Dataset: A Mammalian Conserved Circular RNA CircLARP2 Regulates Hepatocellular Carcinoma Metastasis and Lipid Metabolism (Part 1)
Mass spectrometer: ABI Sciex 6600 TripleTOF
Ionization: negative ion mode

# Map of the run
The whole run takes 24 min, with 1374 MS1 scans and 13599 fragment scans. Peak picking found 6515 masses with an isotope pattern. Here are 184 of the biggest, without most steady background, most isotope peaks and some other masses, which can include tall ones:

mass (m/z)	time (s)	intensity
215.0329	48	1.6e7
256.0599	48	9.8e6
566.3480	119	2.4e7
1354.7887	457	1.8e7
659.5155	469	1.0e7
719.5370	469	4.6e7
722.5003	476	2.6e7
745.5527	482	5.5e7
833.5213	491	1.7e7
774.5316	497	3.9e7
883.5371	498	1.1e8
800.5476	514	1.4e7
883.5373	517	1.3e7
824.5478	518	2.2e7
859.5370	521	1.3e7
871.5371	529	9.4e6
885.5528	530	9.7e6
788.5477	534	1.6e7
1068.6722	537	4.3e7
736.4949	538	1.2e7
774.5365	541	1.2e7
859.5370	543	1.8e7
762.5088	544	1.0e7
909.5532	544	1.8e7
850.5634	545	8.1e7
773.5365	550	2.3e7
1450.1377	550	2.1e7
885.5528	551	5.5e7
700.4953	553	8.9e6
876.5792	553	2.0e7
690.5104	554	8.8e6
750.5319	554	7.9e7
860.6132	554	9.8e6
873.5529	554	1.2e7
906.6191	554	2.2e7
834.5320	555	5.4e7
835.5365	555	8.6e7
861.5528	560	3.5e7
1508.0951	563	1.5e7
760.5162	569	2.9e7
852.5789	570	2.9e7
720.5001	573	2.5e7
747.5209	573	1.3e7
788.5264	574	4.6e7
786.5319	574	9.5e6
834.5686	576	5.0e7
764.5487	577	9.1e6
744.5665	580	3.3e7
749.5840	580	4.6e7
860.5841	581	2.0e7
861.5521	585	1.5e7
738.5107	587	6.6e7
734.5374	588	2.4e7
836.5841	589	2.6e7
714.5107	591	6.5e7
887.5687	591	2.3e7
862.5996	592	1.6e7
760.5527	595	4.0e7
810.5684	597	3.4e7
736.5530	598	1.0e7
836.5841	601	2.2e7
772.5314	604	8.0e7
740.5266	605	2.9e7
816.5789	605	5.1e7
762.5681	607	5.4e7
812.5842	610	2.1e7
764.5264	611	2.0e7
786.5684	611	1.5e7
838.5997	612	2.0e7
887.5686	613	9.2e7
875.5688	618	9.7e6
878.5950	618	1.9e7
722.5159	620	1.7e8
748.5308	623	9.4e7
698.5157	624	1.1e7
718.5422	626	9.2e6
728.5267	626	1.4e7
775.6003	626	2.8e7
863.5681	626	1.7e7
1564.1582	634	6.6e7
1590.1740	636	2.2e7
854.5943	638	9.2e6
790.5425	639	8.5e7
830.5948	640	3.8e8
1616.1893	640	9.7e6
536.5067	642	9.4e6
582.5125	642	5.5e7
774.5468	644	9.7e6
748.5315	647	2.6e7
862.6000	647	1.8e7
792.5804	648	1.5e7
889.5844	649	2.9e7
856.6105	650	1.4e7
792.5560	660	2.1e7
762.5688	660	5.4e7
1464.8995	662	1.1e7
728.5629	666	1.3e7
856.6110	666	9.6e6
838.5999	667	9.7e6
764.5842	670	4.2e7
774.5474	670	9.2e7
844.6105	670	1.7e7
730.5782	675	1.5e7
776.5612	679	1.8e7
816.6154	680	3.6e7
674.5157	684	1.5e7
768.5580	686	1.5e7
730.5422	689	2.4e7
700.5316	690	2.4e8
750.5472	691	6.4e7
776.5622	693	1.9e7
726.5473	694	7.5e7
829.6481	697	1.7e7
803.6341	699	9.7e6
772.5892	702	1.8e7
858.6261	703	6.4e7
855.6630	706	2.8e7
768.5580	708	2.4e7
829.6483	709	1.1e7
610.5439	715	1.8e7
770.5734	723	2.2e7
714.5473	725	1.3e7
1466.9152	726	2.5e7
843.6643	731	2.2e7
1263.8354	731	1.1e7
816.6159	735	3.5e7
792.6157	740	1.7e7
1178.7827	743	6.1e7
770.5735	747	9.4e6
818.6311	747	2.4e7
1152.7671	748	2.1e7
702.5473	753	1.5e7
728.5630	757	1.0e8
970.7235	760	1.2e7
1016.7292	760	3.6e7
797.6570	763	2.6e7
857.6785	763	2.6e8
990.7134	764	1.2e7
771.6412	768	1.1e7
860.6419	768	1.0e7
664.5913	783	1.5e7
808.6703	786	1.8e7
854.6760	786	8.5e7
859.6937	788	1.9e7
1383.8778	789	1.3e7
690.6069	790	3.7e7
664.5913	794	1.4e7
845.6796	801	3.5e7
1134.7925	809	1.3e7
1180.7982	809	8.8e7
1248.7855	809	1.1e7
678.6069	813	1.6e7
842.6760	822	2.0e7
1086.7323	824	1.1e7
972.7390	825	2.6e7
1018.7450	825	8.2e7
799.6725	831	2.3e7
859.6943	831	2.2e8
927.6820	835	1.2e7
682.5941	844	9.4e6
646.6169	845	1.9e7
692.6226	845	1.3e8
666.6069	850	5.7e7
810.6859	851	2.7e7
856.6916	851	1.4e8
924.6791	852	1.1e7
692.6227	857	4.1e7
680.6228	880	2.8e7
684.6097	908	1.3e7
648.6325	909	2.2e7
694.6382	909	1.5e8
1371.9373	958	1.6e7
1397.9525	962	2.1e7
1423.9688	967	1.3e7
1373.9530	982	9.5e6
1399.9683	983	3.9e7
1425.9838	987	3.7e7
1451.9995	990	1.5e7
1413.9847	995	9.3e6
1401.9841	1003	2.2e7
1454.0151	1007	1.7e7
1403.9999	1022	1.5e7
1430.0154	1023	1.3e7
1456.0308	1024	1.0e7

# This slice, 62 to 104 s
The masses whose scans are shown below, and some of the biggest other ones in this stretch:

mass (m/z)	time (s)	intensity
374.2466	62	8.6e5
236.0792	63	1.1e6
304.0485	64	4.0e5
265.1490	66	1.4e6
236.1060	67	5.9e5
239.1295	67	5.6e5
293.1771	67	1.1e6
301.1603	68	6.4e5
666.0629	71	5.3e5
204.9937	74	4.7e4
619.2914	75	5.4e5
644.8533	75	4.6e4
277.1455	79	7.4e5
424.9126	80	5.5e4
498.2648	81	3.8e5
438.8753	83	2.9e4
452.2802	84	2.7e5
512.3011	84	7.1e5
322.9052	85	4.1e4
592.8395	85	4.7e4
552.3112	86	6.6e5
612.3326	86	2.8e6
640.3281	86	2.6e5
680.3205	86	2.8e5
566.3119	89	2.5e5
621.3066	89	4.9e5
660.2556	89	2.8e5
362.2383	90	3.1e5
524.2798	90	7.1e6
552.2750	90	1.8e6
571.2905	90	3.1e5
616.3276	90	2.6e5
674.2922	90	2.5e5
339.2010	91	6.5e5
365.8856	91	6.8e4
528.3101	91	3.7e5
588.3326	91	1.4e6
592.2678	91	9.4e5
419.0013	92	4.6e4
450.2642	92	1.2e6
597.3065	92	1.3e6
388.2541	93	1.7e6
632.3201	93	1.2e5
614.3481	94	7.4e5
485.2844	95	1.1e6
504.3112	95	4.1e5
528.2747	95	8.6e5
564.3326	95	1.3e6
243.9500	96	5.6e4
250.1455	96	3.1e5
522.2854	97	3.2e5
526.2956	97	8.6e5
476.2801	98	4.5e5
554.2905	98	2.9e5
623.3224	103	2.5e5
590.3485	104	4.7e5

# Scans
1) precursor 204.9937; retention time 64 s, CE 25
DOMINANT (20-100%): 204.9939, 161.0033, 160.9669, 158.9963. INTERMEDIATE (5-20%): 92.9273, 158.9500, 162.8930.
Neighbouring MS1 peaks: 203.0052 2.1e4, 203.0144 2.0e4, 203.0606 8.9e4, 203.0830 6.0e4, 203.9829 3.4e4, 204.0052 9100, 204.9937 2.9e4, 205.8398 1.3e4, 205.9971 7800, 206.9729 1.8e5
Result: Reads as iron adduct ion (FeC7H10O2Na-).

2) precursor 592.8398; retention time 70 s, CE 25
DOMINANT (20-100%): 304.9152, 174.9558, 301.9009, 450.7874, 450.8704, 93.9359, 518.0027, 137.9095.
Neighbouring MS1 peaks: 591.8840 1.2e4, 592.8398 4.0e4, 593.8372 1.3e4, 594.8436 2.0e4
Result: Reads as inorganic or metal-containing ion.

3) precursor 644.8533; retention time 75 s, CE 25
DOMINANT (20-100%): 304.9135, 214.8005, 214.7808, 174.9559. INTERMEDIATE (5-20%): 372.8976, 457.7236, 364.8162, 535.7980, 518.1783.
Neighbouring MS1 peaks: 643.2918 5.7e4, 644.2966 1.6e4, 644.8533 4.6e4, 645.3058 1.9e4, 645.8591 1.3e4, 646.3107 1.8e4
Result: Reads as inorganic or metal-containing ion.

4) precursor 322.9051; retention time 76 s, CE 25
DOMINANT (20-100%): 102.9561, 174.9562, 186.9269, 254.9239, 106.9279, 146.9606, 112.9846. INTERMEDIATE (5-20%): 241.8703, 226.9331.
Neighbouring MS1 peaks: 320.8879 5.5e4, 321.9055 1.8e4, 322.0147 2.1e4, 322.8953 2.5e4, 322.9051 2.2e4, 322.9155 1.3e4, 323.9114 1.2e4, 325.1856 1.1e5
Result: Reads as inorganic or metal-containing ion. The spectrum may be mixed.

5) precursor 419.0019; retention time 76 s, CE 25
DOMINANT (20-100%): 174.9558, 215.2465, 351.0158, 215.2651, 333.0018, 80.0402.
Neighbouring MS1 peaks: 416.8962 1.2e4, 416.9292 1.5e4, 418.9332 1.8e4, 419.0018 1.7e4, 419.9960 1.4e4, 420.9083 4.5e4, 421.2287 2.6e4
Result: Reads as inorganic or metal-containing ion. This scan alone may not settle the call. The spectrum may be mixed.

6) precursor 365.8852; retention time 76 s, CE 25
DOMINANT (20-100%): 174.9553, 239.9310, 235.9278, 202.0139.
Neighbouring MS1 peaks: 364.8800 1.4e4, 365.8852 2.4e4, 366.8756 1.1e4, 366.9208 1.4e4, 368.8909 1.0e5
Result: Reads as inorganic or metal-containing ion.

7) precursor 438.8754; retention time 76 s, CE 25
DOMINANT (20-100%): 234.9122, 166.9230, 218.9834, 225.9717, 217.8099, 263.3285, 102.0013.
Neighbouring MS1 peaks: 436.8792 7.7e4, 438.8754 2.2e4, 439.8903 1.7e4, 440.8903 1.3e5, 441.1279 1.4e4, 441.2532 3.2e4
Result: Reads as inorganic or metal-containing ion.

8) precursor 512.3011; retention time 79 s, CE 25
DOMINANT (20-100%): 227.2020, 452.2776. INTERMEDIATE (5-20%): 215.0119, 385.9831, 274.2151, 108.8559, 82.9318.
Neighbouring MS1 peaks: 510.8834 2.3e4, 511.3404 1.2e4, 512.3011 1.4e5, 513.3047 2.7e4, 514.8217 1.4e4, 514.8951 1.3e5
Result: Fragments are those of a lysophosphatidylcholine. Mass fits LPC 14:0, C22H46NO7P, as [M+HCOO]-. The spectrum gives chain length, not branching or attachment site.
Peak assignments:
215.0119 C8H8O5P-
227.2020 C14H27O2-

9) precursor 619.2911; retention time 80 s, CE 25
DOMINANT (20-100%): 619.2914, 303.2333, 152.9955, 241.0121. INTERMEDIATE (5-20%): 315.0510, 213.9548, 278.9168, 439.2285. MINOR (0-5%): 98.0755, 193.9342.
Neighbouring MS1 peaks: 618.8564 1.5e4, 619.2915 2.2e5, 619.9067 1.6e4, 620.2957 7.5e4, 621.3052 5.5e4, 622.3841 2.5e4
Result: [M-H]- of LPI 20:4, C29H49O12P (rule-based lipid annotation). Double-bond position and branching are not determined.
Peak assignments:
152.9955 C3H6O5P-
241.0121 C6H10O8P-
303.2333 C20H31O2-
315.0510 C16H11O7-
619.2914 C29H48O12P- precursor

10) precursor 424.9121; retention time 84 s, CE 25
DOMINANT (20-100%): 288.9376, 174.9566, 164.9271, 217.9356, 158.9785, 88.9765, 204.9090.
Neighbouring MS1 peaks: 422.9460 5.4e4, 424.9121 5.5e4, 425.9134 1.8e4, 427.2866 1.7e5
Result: Reads as inorganic or metal-containing ion.

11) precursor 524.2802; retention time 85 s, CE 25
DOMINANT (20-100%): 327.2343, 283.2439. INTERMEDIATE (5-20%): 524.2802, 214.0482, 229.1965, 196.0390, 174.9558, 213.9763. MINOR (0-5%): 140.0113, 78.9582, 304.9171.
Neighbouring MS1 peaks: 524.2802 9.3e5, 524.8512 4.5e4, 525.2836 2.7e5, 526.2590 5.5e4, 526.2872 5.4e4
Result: Level 3: LPE 22:6 | C27H44NO7P | [M-H]-.
Peak assignments:
196.0390 C5H11NO5P-
229.1965 C17H25-
283.2439 C21H31-
327.2343 C22H31O2-
524.2802 C27H43NO7P- precursor

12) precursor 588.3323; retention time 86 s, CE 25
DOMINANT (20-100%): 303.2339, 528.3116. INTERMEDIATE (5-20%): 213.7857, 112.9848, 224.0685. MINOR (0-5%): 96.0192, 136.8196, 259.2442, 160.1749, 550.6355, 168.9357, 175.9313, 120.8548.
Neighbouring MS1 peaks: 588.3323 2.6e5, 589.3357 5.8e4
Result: Fragments are those of a lysophosphatidylcholine. Mass fits LPC 20:4, C28H50NO7P, as [M+HCOO]-. The chain is known only by its carbons and double bonds.
Peak assignments:
259.2442 C19H31-
303.2339 C20H31O2-
528.3116 C27H47NO7P- loss of C2H4O2

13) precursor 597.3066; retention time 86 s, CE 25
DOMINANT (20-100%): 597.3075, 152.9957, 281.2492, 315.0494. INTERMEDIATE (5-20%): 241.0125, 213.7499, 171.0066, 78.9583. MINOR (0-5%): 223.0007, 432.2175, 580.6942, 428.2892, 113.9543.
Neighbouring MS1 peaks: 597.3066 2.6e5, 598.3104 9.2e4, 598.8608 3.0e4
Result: LPI 18:1, C27H51O12P, [M-H]-; lysophosphatidylinositol by its class-specific fragments. Double-bond position and branching are not determined.
Peak assignments:
78.9583 O3P-
152.9957 C3H6O5P-
171.0066 C3H8O6P-
241.0125 C6H10O8P-
281.2492 C18H33O2-
315.0494 C9H16O10P-
597.3075 C27H50O12P- precursor

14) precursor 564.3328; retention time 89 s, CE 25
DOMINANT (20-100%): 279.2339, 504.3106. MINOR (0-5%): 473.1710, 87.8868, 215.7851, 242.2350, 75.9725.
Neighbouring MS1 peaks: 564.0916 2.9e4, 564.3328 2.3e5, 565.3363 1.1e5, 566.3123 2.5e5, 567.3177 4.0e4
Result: Fragments are those of a lysophosphatidylcholine. Mass fits LPC 18:2, C26H50NO7P, as [M+HCOO]-. Double-bond position and branching are not determined.
Peak assignments:
279.2339 C18H31O2-
504.3106 C25H47NO7P- loss of C2H4O2

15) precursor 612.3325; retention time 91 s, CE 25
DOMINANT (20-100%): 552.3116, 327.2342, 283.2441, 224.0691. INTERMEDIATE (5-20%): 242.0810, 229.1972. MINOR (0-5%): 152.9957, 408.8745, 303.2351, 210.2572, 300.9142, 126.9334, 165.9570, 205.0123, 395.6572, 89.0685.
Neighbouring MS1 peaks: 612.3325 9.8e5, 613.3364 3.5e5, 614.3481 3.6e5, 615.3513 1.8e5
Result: lysophosphatidylcholine; LPC 22:6; C30H50NO7P; [M+HCOO]-. The chain is known only by its carbons and double bonds.
Peak assignments:
152.9957 C3H6O5P-
224.0691 C7H15NO5P-
229.1972 C17H25-
242.0810 C7H17NO6P-
283.2441 C21H31-
327.2342 C22H31O2-
552.3116 C29H47NO7P- loss of C2H4O2

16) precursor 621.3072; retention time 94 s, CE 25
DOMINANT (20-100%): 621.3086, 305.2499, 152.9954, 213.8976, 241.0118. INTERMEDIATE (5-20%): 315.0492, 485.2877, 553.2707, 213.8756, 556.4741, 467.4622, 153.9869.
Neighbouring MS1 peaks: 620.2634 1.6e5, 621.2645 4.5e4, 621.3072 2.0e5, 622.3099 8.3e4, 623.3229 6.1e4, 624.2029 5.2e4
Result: Lipid: LPI 20:3 (C29H51O12P, [M-H]-). Double-bond position and branching are not determined.
Peak assignments:
152.9954 C3H6O5P-
241.0118 C6H10O8P-
305.2499 C20H33O2-
315.0492 C9H16O10P-
621.3086 C29H50O12P- precursor

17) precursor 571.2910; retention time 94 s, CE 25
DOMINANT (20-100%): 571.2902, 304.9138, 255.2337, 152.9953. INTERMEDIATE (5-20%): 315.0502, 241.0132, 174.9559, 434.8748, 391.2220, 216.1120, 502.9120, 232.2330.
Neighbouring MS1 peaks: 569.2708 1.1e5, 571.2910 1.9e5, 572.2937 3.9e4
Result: Fragments are those of a lysophosphatidylinositol. Mass fits LPI 16:0, C25H49O12P, as [M-H]-.
Peak assignments:
241.0132 C6H10O8P-
255.2337 C16H31O2-
315.0502 C9H16O10P-
571.2902 C25H48O12P- precursor

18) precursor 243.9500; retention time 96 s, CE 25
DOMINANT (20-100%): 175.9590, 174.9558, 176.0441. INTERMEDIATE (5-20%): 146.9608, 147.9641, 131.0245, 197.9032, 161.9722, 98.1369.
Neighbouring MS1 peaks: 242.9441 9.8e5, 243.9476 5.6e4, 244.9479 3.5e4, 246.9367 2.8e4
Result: Reads as inorganic or metal-containing ion.

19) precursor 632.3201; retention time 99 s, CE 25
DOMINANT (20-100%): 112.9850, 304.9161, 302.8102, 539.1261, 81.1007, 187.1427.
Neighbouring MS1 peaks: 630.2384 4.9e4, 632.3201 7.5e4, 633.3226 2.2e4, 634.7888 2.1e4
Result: Elutes with scan 14, and together they fit one molecule, C26H50NO7P, as [M+HCOO]- there and [M+HCOO+HCOONa]- here. So this ion is probably C28H52NNaO11P-.

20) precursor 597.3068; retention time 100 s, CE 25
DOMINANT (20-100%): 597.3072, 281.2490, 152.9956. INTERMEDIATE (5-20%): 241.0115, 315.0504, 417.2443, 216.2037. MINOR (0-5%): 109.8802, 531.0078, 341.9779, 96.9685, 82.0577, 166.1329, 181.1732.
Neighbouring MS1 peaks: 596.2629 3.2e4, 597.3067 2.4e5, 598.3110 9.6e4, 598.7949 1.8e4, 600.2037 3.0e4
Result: Lipid: LPI 18:1 (C27H51O12P, [M-H]-). Double-bond position and branching are not determined.
Peak assignments:
152.9956 C3H6O5P-
281.2490 C18H33O2-
315.0504 C9H16O10P-
597.3072 C27H50O12P- precursor

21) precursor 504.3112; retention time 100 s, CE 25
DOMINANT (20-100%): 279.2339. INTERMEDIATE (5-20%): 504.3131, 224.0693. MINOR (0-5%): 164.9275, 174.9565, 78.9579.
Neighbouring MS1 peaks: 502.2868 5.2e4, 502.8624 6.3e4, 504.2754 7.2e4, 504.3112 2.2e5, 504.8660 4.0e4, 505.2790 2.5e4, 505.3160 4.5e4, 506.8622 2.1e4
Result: Comes out with scan 14, whose fragments include this mass, so it may be a piece formed before the scan. From this scan alone: Likely formula C25H48NO7P ([M-H]-, ion C25H47NO7P-). Class: Glycerophospholipids.
Peak assignments:
224.0693 C7H15NO5P-
279.2339 C18H31O2-
504.3131 C25H47NO7P- precursor
Structure candidates for C25H48NO7P [M-H]-, most likely first:
CCCCCC=CCC=CCCCCCCCC(=O)OCC(O)COP(=O)(O)OCCN(C)C (in silico): 13%
CCCCCC=CCC=CCCCCCCCC(=O)OC(CO)COP(=O)(O)OCCN(C)C: 13%
something else: 74%

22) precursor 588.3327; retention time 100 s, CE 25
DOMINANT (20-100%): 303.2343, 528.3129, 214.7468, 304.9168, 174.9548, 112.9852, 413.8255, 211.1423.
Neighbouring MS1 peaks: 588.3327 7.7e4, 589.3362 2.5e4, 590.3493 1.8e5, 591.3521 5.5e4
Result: lysophosphatidylcholine; LPC 20:4; C28H50NO7P; [M+HCOO]-.
Peak assignments:
303.2343 C20H31O2-

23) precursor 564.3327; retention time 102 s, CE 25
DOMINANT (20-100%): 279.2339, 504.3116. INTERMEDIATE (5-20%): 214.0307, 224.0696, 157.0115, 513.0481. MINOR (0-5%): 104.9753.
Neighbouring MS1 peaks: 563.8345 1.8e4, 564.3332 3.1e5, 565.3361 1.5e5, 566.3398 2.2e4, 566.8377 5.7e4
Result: [M+HCOO]- of LPC 18:2, C26H50NO7P (rule-based lipid annotation). The chain is known only by its carbons and double bonds.
Peak assignments:
104.9753 C2H2O3P-
224.0696 C7H15NO5P-
279.2339 C18H31O2-
504.3116 C25H47NO7P- loss of C2H4O2

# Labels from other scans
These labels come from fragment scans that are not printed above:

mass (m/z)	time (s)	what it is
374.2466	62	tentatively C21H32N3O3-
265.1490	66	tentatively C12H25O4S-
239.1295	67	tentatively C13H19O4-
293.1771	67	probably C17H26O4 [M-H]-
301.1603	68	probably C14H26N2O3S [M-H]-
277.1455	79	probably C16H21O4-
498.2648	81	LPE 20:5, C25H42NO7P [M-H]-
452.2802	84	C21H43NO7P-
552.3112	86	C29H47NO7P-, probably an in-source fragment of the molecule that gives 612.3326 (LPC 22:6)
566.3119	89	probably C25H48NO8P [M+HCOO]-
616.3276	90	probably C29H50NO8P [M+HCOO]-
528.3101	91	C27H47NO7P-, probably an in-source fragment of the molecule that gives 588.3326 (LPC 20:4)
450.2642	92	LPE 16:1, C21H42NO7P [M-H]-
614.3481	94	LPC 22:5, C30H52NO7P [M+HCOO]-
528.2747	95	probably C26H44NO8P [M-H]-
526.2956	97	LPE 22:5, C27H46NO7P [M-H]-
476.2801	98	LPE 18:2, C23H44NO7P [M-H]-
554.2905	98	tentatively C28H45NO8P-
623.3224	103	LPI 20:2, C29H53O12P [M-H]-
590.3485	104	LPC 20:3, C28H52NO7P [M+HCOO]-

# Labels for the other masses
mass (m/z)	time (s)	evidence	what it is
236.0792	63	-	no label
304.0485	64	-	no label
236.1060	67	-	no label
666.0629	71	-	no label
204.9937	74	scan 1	probably an iron adduct ion
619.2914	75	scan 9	LPI 20:4, C29H49O12P [M-H]-
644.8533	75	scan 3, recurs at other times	probably an inorganic or metal-containing ion (perhaps background, or a peak's tail)
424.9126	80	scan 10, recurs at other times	probably an inorganic or metal-containing ion (perhaps background, or a peak's tail)
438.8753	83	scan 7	probably an inorganic or metal-containing ion
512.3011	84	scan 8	LPC 14:0, C22H46NO7P [M+HCOO]-
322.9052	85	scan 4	probably an inorganic or metal-containing ion
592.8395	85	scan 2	probably an inorganic or metal-containing ion
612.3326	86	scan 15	LPC 22:6, C30H50NO7P [M+HCOO]-
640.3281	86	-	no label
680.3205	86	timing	probably [M+HCOO+HCOONa]- of the molecule that gives 612.3326 (LPC 22:6)
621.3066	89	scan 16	LPI 20:3, C29H51O12P [M-H]-
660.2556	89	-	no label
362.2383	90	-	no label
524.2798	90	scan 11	LPE 22:6, C27H44NO7P [M-H]-
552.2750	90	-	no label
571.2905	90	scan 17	LPI 16:0, C25H49O12P [M-H]-
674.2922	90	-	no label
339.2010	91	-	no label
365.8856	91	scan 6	probably an inorganic or metal-containing ion
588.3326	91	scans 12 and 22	LPC 20:4, C28H50NO7P [M+HCOO]-
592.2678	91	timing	probably [M-H+HCOONa]- of the molecule that gives 524.2798 (LPE 22:6)
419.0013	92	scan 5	probably an inorganic or metal-containing ion
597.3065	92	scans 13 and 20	LPI 18:1, C27H51O12P [M-H]-
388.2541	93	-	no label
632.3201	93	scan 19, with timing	probably [M+HCOO+HCOONa]- of the molecule that gives 564.3326 (LPC 18:2)
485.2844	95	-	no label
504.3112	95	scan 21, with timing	C25H47NO7P-, probably an in-source fragment of the molecule that gives 564.3326 (LPC 18:2)
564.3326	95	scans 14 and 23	LPC 18:2, C26H50NO7P [M+HCOO]-
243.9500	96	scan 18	probably an inorganic or metal-containing ion
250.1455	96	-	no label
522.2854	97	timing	probably [M+HCOO]- of the molecule that gives 476.2801 (LPE 18:2)

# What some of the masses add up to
- At 86 s, 3 masses probably come from one molecule, LPC 22:6 (C30H50NO7P): 612.3326 [M+HCOO]-, 680.3205 [M+HCOO+HCOONa]- and 552.3112 fragment.
- At 90 s, 2 masses probably come from one molecule, LPE 22:6 (C27H44NO7P): 524.2798 [M-H]- and 592.2678 [M-H+HCOONa]-.
- At 91 s, 2 masses probably come from one molecule, LPC 20:4 (C28H50NO7P): 588.3326 [M+HCOO]- and 528.3101 fragment.
- At 95 s, 3 masses probably come from one molecule, LPC 18:2 (C26H50NO7P): 564.3326 [M+HCOO]-, 632.3201 [M+HCOO+HCOONa]- and 504.3112 fragment.
- At 98 s, 2 masses probably come from one molecule, LPE 18:2 (C23H44NO7P): 476.2801 [M-H]- and 522.2854 [M+HCOO]-.